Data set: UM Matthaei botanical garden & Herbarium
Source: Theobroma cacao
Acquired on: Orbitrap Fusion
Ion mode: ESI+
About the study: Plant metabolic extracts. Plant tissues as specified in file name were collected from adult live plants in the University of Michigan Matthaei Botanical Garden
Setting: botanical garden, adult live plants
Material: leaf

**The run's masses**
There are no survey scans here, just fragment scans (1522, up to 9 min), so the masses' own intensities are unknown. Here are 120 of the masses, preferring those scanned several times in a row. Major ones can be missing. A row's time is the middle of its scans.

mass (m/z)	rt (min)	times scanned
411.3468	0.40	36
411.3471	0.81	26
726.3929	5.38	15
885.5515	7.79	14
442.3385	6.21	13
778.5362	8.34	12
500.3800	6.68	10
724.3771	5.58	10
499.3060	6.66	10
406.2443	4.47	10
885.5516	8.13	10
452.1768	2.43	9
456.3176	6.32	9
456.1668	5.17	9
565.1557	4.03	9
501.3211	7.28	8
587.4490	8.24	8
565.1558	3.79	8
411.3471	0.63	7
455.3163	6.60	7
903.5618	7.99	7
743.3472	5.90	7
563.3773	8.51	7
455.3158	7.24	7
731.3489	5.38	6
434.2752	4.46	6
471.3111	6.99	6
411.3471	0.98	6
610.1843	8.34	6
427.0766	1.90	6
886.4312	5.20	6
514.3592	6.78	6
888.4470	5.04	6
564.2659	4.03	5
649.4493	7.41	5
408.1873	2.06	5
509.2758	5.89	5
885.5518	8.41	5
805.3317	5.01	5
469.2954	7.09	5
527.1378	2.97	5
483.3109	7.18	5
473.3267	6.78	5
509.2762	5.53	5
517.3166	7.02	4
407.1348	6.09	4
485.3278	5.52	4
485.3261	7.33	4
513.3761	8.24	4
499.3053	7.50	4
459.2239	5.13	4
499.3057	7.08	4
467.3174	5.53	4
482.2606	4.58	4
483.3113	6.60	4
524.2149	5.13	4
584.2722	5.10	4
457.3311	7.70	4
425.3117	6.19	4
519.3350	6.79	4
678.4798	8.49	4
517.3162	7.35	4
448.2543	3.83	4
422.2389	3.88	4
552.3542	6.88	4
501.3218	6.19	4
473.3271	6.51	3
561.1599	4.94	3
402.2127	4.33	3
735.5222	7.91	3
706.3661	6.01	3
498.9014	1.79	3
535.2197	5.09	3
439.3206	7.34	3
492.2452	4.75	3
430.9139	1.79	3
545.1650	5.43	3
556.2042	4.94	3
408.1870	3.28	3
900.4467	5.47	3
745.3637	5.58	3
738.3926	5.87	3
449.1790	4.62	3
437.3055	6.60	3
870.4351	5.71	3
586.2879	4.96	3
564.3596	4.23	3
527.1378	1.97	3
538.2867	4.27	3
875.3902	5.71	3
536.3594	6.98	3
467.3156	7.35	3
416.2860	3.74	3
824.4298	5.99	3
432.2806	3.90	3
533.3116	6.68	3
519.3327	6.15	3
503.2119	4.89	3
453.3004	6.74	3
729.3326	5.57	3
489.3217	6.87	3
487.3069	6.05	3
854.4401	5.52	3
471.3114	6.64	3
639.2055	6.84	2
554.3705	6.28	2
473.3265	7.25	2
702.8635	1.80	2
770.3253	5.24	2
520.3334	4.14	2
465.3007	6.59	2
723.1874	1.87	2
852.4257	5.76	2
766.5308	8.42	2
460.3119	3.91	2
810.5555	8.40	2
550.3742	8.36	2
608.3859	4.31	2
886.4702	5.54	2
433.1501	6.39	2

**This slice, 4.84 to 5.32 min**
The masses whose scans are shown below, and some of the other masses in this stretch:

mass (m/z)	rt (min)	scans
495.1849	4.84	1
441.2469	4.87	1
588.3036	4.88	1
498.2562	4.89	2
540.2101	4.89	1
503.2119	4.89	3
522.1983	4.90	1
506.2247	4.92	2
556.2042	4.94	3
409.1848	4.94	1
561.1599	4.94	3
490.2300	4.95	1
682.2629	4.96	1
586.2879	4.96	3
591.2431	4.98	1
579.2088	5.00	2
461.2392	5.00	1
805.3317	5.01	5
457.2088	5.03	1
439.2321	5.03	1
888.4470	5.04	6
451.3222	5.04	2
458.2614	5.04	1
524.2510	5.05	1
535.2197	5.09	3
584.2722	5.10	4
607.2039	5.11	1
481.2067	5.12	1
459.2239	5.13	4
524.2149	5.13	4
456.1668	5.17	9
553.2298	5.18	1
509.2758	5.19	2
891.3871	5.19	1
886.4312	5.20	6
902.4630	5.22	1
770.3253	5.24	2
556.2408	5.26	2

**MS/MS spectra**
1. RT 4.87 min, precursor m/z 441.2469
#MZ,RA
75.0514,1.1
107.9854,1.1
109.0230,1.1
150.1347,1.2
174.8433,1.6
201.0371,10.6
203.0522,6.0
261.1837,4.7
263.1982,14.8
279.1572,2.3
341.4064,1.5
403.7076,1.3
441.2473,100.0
Likely formula C21H38O8 ([M+Na]+, ion C21H38NaO8+).
Fragment ions: 441.2473 = C21H38NaO8+ precursor | 279.1572 = C14H24NaO4+ | 263.1982 = C15H28NaO2+ | 261.1837 = C15H26NaO2+ | 203.0522 = C6H12NaO6+ | 201.0371 = C6H10NaO6+

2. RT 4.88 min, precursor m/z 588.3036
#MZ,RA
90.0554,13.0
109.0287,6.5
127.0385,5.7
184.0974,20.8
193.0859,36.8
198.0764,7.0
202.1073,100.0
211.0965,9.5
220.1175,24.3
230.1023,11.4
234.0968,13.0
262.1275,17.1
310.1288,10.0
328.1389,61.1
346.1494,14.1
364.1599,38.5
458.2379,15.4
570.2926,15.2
The ion is C28H46NO12+.
Fragment ions: 570.2926 = C28H44NO11+ (H2O lost) | 458.2379 = C22H36NO9+ | 364.1599 = C15H26NO9+ | 346.1494 = C15H24NO8+ | 328.1389 = C15H22NO7+ | 310.1288 = C15H20NO6+ | 234.0968 = C9H16NO6+ | 230.1023 = C10H16NO5+ | 220.1175 = C9H18NO5+ | 211.0965 = C11H15O4+ | 202.1073 = C9H16NO4+ | 198.0764 = C9H12NO4+ | 193.0859 = C11H13O3+ | 184.0974 = C9H14NO3+ | 127.0385 = C6H7O3+ | 109.0287 = C6H5O2+ | 90.0554 = C3H8NO2+

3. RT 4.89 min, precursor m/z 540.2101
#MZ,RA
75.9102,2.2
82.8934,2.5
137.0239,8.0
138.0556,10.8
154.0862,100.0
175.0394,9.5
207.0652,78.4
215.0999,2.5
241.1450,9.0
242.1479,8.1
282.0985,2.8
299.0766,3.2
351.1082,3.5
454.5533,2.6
Fragments with one fitting formula: 154.0862 C8H12NO2+, 138.0556 C7H8NO2+. No formula scored well. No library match.

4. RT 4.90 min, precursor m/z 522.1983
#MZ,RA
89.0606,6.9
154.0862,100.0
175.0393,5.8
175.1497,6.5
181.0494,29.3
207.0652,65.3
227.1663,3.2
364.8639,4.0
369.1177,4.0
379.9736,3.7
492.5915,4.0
Candidate ion formulas, none certain: C25H32NO11+ 0.59. Top candidate: [M+NH4]+ of C25H28O11. If C25H32NO11+: fragments: 369.1177 C17H21O9+, 207.0652 C11H11O4+, 181.0494 C9H9O4+, 175.0393 C10H7O3+, 154.0862 C8H12NO2+, 89.0606 C4H9O2+. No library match.

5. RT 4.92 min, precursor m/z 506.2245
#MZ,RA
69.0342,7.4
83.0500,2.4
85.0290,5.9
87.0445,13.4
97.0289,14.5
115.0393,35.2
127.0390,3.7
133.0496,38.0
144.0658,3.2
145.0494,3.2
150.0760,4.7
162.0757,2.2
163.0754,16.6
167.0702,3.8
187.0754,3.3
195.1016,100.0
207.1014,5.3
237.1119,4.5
Likely formula C22H32O12 ([M+NH4]+, ion C22H36NO12+). Likely class: Organooxygen compounds.
Ranked candidates for C22H32O12 [M+NH4]+: C=CCc1cc(OC)c(OC2OC(COC3OCC(O)(CO)C3O)C(O)C(O)C2O)c(OC)c1 (in silico) 19% | something else 81%
Fragment ions: 237.1119 = C13H17O4+ | 207.1014 = C12H15O3+ | 195.1016 = C11H15O3+ | 163.0754 = C10H11O2+ | 150.0760 = C5H12NO4+ | 133.0496 = C5H9O4+ | 115.0393 = C5H7O3+ | 97.0289 = C5H5O2+ | 87.0445 = C4H7O2+ | 85.0290 = C4H5O2+ | 69.0342 = C4H5O+

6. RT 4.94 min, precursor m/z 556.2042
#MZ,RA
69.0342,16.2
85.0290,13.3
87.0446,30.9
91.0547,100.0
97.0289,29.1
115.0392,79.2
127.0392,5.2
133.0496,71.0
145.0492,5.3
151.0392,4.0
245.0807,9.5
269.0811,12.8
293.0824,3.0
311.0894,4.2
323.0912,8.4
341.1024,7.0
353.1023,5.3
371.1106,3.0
Likely formula C25H30O13 ([M+NH4]+, ion C25H34NO13+).
Ranked candidates for C25H30O13 [M+NH4]+: O=C(OCc1ccccc1)c1c(O)cccc1OC1OC(COC2OCC(O)(CO)C2O)C(O)C(O)C1O 7% | O=C(OCc1ccccc1)c1c(O)cccc1OC1OC(CO)C(O)C(O)C1OC1OCC(O)(CO)C1O 4% | something else 89%
Fragment ions: 269.0811 = C16H13O4+ | 245.0807 = C14H13O4+ | 151.0392 = C8H7O3+ | 145.0492 = C6H9O4+ | 133.0496 = C5H9O4+ | 127.0392 = C6H7O3+ | 115.0392 = C5H7O3+ | 97.0289 = C5H5O2+ | 91.0547 = C7H7+ | 87.0446 = C4H7O2+ | 85.0290 = C4H5O2+ | 69.0342 = C4H5O+

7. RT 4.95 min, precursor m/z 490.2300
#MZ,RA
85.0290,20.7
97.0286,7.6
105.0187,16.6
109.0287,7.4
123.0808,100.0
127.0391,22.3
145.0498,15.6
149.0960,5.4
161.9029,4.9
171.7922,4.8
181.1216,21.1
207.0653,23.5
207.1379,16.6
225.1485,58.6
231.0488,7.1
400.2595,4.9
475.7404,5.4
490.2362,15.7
Likely formula C22H32O11 ([M+NH4]+, ion C22H36NO11+).
Fragment ions: 225.1485 = C13H21O3+ | 207.1379 = C13H19O2+ | 207.0653 = C11H11O4+ | 181.1216 = C11H17O2+ | 149.0960 = C10H13O+ | 145.0498 = C6H9O4+ | 127.0391 = C6H7O3+ | 123.0808 = C8H11O+ | 109.0287 = C6H5O2+ | 105.0187 = C3H5O4+ | 97.0286 = C5H5O2+ | 85.0290 = C4H5O2+

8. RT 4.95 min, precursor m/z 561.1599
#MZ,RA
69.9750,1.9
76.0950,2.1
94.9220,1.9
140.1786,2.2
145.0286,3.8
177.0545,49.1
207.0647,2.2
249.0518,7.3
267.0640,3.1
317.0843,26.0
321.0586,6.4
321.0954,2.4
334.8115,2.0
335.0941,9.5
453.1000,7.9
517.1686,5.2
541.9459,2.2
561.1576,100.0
Comes out with scan 6, and the two masses fit one molecule, C25H30O13, as [M+NH4]+ there and [M+Na]+ here. That would make the ion C25H30NaO13+.
Ranked candidates for C25H30O13 [M+Na]+: O=C(OCc1ccccc1)c1c(O)cccc1OC1OC(COC2OCC(O)C(O)C2O)C(O)C(O)C1O (in silico) 14% | O=C(OCc1ccccc1)c1c(O)cccc1OC1OC(COC2OCC(O)(CO)C2O)C(O)C(O)C1O 7% | something else 79%
Fragment ions: 561.1576 = C25H30NaO13+ precursor | 517.1686 = C24H30NaO11+ (CO2 lost) | 453.1000 = C18H22NaO12+ | 321.0954 = C14H18NaO7+ | 321.0586 = C13H14NaO8+ | 317.0843 = C11H18NaO9+ | 267.0640 = C14H12NaO4+ | 249.0518 = C14H10NaO3+ | 207.0647 = C11H11O4+ | 177.0545 = C10H9O3+ | 145.0286 = C9H5O2+

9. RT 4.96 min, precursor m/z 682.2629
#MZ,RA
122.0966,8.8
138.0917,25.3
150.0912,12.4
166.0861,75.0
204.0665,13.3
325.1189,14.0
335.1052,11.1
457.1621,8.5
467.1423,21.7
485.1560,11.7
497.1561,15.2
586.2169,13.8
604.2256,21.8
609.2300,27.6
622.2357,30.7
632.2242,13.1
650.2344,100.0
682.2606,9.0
Fragments with one fitting formula: 150.0912 C9H12NO+, 138.0917 C8H12NO+, 122.0966 C8H12N+. No formula scored well. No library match.

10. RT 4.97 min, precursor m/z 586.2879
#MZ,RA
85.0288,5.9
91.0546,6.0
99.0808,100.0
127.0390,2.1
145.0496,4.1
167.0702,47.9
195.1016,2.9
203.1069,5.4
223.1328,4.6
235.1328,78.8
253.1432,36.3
Likely formula C28H40O12 ([M+NH4]+, ion C28H44NO12+). A better scan would help confirm this.
Fragment ions: 253.1432 = C14H21O4+ | 235.1328 = C14H19O3+ | 223.1328 = C13H19O3+ | 203.1069 = C13H15O2+ | 167.0702 = C9H11O3+ | 145.0496 = C6H9O4+ | 99.0808 = C6H11O+ | 91.0546 = C7H7+ | 85.0288 = C4H5O2+

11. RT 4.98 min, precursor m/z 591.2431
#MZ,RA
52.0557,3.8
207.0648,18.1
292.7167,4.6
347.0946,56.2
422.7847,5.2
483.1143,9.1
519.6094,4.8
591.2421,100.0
Elutes with scan 10, and the two masses fit one molecule, C28H40O12, as [M+NH4]+ there and [M+Na]+ here. The ion is then C28H40NaO12+.
Fragment ions: 591.2421 = C28H40NaO12+ precursor | 347.0946 = C12H20NaO10+ | 207.0648 = C11H11O4+

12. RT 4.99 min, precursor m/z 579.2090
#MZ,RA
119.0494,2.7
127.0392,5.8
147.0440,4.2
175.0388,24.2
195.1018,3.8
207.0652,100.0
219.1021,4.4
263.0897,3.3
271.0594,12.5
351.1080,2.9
Tentative composition C28H35O13+. A better scan would help confirm this.
Fragment ions: 271.0594 = C15H11O5+ | 219.1021 = C13H15O3+ | 207.0652 = C11H11O4+ | 175.0388 = C10H7O3+ | 147.0440 = C9H7O2+ | 127.0392 = C6H7O3+

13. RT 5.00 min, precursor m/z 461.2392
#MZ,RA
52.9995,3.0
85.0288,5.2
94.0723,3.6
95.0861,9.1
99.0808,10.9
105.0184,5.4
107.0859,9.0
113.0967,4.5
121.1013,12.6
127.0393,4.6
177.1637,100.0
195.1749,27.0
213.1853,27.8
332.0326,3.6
Likely formula C22H36O10 ([M+H]+, ion C22H37O10+).
Fragment ions: 213.1853 = C13H25O2+ | 195.1749 = C13H23O+ | 177.1637 = C13H21+ | 127.0393 = C6H7O3+ | 121.1013 = C9H13+ | 113.0967 = C7H13O+ | 107.0859 = C8H11+ | 105.0184 = C3H5O4+ | 99.0808 = C6H11O+ | 95.0861 = C7H11+ | 85.0288 = C4H5O2+

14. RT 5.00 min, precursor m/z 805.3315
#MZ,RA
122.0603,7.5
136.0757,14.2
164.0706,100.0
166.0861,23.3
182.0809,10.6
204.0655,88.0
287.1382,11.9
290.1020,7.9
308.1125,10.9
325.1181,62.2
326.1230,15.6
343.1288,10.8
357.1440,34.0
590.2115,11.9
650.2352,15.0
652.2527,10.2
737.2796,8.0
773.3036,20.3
Mass differences fit CH4O to 773.3036. Fragments with one fitting formula: 136.0757 C8H10NO+, 122.0603 C7H8NO+. No formula scored well. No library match.

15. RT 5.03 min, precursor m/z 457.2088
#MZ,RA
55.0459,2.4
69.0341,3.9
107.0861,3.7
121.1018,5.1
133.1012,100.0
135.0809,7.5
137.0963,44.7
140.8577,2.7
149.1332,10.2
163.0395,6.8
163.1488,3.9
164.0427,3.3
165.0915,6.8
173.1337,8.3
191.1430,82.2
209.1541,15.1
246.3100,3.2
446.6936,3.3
Likely formula C22H32O10 ([M+H]+, ion C22H33O10+). Likely class: Fatty Acyls.
Ranked candidates for C22H32O10 [M+H]+: CC1=CC(=O)CC(C)(C)C1C=CC(C)OC1OC(COC(=O)CC(=O)O)C(O)C(O)C1O (in silico) 19% | something else 81%
Fragment ions: 209.1541 = C13H21O2+ | 191.1430 = C13H19O+ | 165.0915 = C10H13O2+ | 163.0395 = C9H7O3+ | 149.1332 = C11H17+ | 137.0963 = C9H13O+ | 135.0809 = C9H11O+ | 133.1012 = C10H13+ | 121.1018 = C9H13+

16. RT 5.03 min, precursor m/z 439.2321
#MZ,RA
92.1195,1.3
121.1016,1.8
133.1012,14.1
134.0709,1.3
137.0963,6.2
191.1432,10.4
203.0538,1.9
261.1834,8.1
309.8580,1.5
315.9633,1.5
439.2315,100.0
Likely formula C21H36O8 ([M+Na]+, ion C21H36NaO8+). A better scan would help confirm this.
Fragment ions: 439.2315 = C21H36NaO8+ precursor | 261.1834 = C15H26NaO2+ | 203.0538 = C6H12NaO6+ | 191.1432 = C13H19O+ | 137.0963 = C9H13O+ | 133.1012 = C10H13+ | 121.1016 = C9H13+

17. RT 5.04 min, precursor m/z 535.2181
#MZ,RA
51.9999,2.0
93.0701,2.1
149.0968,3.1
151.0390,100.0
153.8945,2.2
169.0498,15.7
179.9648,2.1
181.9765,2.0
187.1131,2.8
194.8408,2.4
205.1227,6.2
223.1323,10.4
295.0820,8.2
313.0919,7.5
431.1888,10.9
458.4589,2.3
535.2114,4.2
The ion is C27H35O11+. A better scan would help confirm this.
Fragment ions: 313.0919 = C14H17O8+ | 295.0820 = C14H15O7+ | 223.1323 = C13H19O3+ | 205.1227 = C13H17O2+ | 169.0498 = C8H9O4+ | 151.0390 = C8H7O3+

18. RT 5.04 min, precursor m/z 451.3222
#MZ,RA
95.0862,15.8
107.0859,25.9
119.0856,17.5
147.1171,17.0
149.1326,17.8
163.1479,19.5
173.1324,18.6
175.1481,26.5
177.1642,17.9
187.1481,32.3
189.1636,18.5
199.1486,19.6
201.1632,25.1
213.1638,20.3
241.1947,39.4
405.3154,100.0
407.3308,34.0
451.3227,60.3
The ion is C30H43O3+. Likely class: Prenol lipids.
Fragment ions: 451.3227 = C30H43O3+ precursor | 407.3308 = C29H43O+ (CO2 lost) | 405.3154 = C29H41O+ (CH2O2 lost) | 241.1947 = C18H25+ | 213.1638 = C16H21+ | 201.1632 = C15H21+ | 199.1486 = C15H19+ | 189.1636 = C14H21+ | 187.1481 = C14H19+ | 177.1642 = C13H21+ | 175.1481 = C13H19+ | 173.1324 = C13H17+ | 163.1479 = C12H19+ | 149.1326 = C11H17+ | 147.1171 = C11H15+ | 119.0856 = C9H11+ | 107.0859 = C8H11+ | 95.0862 = C7H11+

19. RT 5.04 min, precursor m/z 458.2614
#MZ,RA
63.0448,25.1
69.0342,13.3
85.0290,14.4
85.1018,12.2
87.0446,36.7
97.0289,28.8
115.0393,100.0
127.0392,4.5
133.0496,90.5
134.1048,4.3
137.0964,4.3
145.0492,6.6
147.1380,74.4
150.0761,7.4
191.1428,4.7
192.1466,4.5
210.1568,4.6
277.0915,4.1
Likely formula C19H36O11 ([M+NH4]+, ion C19H40NO11+).
Fragment ions: 191.1428 = C13H19O+ | 150.0761 = C5H12NO4+ | 147.1380 = C8H19O2+ | 145.0492 = C6H9O4+ | 137.0964 = C9H13O+ | 133.0496 = C5H9O4+ | 127.0392 = C6H7O3+ | 115.0393 = C5H7O3+ | 97.0289 = C5H5O2+ | 87.0446 = C4H7O2+ | 85.1018 = C6H13+ | 85.0290 = C4H5O2+ | 69.0342 = C4H5O+ | 63.0448 = C2H7O2+

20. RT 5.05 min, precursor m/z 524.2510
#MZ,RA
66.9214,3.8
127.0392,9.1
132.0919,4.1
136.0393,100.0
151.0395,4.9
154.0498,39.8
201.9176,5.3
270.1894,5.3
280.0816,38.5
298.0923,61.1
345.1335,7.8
Fragments with one fitting formula: 154.0498 C7H8NO3+, 127.0392 C6H7O3+. Candidate ion formulas, none certain: C26H38NO10+ 0.20. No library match.

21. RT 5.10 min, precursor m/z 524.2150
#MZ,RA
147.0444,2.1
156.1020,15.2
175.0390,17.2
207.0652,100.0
Fragments with one fitting formula: 156.1020 C8H14NO2+. No formula scored well. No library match.

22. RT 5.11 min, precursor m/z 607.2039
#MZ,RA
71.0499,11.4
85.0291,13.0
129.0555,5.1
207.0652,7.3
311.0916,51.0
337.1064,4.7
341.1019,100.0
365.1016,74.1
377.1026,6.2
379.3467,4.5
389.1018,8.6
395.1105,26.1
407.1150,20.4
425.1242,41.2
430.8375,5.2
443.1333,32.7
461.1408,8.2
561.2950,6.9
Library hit: embinin; C29H34O14; [M+H]+; COc1ccc(-c2cc(=O)c3c(O)c(C4OC(CO)C(O)C(O)C4OC4OC(C)C(O)C(O)C4O)c(OC)cc3o2)cc1. A positional isomer or stereoisomer could give the same spectrum. Class: Phenylpropanoids and polyketides > Flavonoids.
Fragment ions: 443.1333 = C23H23O9+ | 425.1242 = C23H21O8+ | 365.1016 = C21H17O6+ | 341.1019 = C19H17O6+ | 337.1064 = C20H17O5+ | 311.0916 = C18H15O5+ | 129.0555 = C6H9O3+ | 85.0291 = C4H5O2+ | 71.0499 = C4H7O+

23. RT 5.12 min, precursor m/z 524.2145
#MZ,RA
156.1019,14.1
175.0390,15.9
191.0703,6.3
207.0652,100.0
Fragments with one fitting formula: 156.1019 C8H14NO2+. Candidate ion formulas, none certain: C25H34NO11+ 0.31. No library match.

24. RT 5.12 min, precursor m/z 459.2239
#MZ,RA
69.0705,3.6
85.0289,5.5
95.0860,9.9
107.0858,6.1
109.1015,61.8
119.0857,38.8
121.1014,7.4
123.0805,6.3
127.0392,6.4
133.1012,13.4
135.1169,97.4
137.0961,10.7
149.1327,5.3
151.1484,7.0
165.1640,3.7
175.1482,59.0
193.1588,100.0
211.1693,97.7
Tentatively CC1=CC(=O)CC(C)(C)C1CCC(C)OC1OC(COC(=O)CC(=O)O)C(O)C(O)C1O or a related isomer (C22H34O10, [M+H]+). Likely class: Fatty Acyls.
Fragment ions: 211.1693 = C13H23O2+ | 193.1588 = C13H21O+ | 175.1482 = C13H19+ | 151.1484 = C11H19+ | 149.1327 = C11H17+ | 137.0961 = C9H13O+ | 135.1169 = C10H15+ | 133.1012 = C10H13+ | 127.0392 = C6H7O3+ | 123.0805 = C8H11O+ | 121.1014 = C9H13+ | 119.0857 = C9H11+ | 109.1015 = C8H13+ | 107.0858 = C8H11+ | 95.0860 = C7H11+ | 85.0289 = C4H5O2+

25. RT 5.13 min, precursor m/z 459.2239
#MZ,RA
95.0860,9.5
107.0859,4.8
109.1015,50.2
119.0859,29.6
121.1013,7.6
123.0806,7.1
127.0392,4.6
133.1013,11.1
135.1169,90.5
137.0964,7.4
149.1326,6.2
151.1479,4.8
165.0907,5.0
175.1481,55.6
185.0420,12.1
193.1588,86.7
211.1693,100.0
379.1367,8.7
Tentatively CC1=CC(=O)CC(C)(C)C1CCC(C)OC1OC(COC(=O)CC(=O)O)C(O)C(O)C1O or a related isomer (C22H34O10, [M+H]+). Likely class: Fatty Acyls.
Fragment ions: 211.1693 = C13H23O2+ | 193.1588 = C13H21O+ | 175.1481 = C13H19+ | 165.0907 = C10H13O2+ | 151.1479 = C11H19+ | 149.1326 = C11H17+ | 137.0964 = C9H13O+ | 135.1169 = C10H15+ | 133.1013 = C10H13+ | 127.0392 = C6H7O3+ | 123.0806 = C8H11O+ | 121.1013 = C9H13+ | 119.0859 = C9H11+ | 109.1015 = C8H13+ | 107.0859 = C8H11+ | 95.0860 = C7H11+

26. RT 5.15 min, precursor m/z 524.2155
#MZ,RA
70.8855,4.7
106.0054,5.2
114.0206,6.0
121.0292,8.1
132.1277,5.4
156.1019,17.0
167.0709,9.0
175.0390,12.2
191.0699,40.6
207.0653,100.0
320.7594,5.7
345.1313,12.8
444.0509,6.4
Fragments with one fitting formula: 167.0709 C9H11O3+, 156.1019 C8H14NO2+. No formula scored well. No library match.

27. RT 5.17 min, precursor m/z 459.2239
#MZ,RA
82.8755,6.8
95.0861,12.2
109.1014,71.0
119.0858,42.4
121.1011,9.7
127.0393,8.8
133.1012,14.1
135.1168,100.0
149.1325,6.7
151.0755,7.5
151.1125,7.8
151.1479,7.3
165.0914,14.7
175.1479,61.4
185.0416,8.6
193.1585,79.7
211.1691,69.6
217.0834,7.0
Tentatively CC1=CC(=O)CC(C)(C)C1CCC(C)OC1OC(COC(=O)CC(=O)O)C(O)C(O)C1O or a related isomer (C22H34O10, [M+H]+). Likely class: Fatty Acyls.
Fragment ions: 211.1691 = C13H23O2+ | 193.1585 = C13H21O+ | 175.1479 = C13H19+ | 165.0914 = C10H13O2+ | 151.1479 = C11H19+ | 151.1125 = C10H15O+ | 151.0755 = C9H11O2+ | 149.1325 = C11H17+ | 135.1168 = C10H15+ | 133.1012 = C10H13+ | 127.0393 = C6H7O3+ | 121.1011 = C9H13+ | 119.0858 = C9H11+ | 109.1014 = C8H13+ | 95.0861 = C7H11+

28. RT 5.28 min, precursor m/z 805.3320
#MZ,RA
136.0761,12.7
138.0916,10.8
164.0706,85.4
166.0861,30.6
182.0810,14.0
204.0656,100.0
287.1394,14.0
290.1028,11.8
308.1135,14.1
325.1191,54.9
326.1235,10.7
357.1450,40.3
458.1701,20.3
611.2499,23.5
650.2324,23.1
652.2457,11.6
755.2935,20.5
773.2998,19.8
Tentatively Ep-PxB-5, C=CC1=C(C)C(=Cc2[nH]c(C3c4[nH]c(Cc5[nH]c(C=O)c(C)c5CCOC5OC(CO)C(O)C(O)C5O)c(C)c4C(=O)C3C(=O)OC)c(CCC(=O)O)c2C)NC1=O or a related isomer (C41H48N4O13, [M+H]+). A better scan would help confirm this.
Ranked candidates for C41H48N4O13 [M+H]+: Ep-PxB-5, C=CC1=C(C)C(=Cc2[nH]c(C3c4[nH]c(Cc5[nH]c(C=O)c(C)c5CCOC5OC(CO)C(O)C(O)C5O)c(C)c4C(=O)C3C(=O)OC)c(CCC(=O)O)c2C)NC1=O 43% | something else 57%
Fragment ions: 755.2935 = C40H43N4O11+ | 458.1701 = C26H24N3O5+ | 357.1450 = C19H21N2O5+ | 325.1191 = C18H17N2O4+ | 308.1135 = C15H18NO6+ | 290.1028 = C15H16NO5+ | 287.1394 = C16H19N2O3+ | 204.0656 = C11H10NO3+ | 182.0810 = C9H12NO3+ | 166.0861 = C9H12NO2+ | 164.0706 = C9H10NO2+ | 138.0916 = C8H12NO+ | 136.0761 = C8H10NO+

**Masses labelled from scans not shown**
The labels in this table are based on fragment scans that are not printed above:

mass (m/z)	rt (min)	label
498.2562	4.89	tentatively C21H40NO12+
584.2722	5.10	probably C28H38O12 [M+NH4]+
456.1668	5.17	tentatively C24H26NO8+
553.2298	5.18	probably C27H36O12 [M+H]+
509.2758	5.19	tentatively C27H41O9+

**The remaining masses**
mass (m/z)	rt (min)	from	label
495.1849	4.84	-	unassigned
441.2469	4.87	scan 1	probably C21H38O8 [M+Na]+
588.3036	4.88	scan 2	C28H46NO12+
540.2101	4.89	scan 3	unassigned
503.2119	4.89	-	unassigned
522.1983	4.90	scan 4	unassigned
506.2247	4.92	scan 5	probably C22H32O12 [M+NH4]+
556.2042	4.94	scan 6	probably C25H30O13 [M+NH4]+
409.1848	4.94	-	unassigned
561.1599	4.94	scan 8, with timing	probably [M+Na]+ of the molecule that gives 556.2042 (C25H30O13)
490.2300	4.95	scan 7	probably C22H32O11 [M+NH4]+
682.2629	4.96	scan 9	unassigned
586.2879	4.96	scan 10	probably C28H40O12 [M+NH4]+
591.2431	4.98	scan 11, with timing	probably [M+Na]+ of the molecule that gives 586.2879 (C28H40O12)
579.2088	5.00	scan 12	tentatively C28H35O13+
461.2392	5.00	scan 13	probably C22H36O10 [M+H]+
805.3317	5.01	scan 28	tentatively Ep-PxB-5 or an isomer, C41H48N4O13 [M+H]+
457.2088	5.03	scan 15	probably C22H32O10 [M+H]+
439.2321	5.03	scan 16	probably C21H36O8 [M+Na]+
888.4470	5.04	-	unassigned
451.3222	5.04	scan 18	C30H43O3+
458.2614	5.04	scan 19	probably C19H36O11 [M+NH4]+
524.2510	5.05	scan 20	unassigned
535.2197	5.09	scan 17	probably C27H35O11+
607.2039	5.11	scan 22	putatively embinin or an isomer, C29H34O14 [M+H]+
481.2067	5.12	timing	probably [M+Na]+ of the molecule that gives 459.2239 (C22H34O10)
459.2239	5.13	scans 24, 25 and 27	tentatively CC1=CC(=O)CC(C)(C)C1CCC(C)OC1OC(COC(=O)CC(=O)O)C(O)C(O)C1O or an isomer, C22H34O10 [M+H]+
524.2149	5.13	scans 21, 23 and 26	unassigned
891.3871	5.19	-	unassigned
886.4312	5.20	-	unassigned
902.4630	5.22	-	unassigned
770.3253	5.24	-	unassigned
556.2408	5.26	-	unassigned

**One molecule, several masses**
- At 4.94 min, 2 masses probably come from one molecule, C25H30O13: 556.2042 [M+NH4]+ and 561.1599 [M+Na]+.
- At 4.96 min, 2 masses probably come from one molecule, C28H40O12: 586.2879 [M+NH4]+ and 591.2431 [M+Na]+.
- At 5.13 min, 2 masses probably come from one molecule, tentatively CC1=CC(=O)CC(C)(C)C1CCC(C)OC1OC(COC(=O)CC(=O)O)C(O)C(O)C1O or an isomer (C22H34O10): 459.2239 [M+H]+ and 481.2067 [M+Na]+.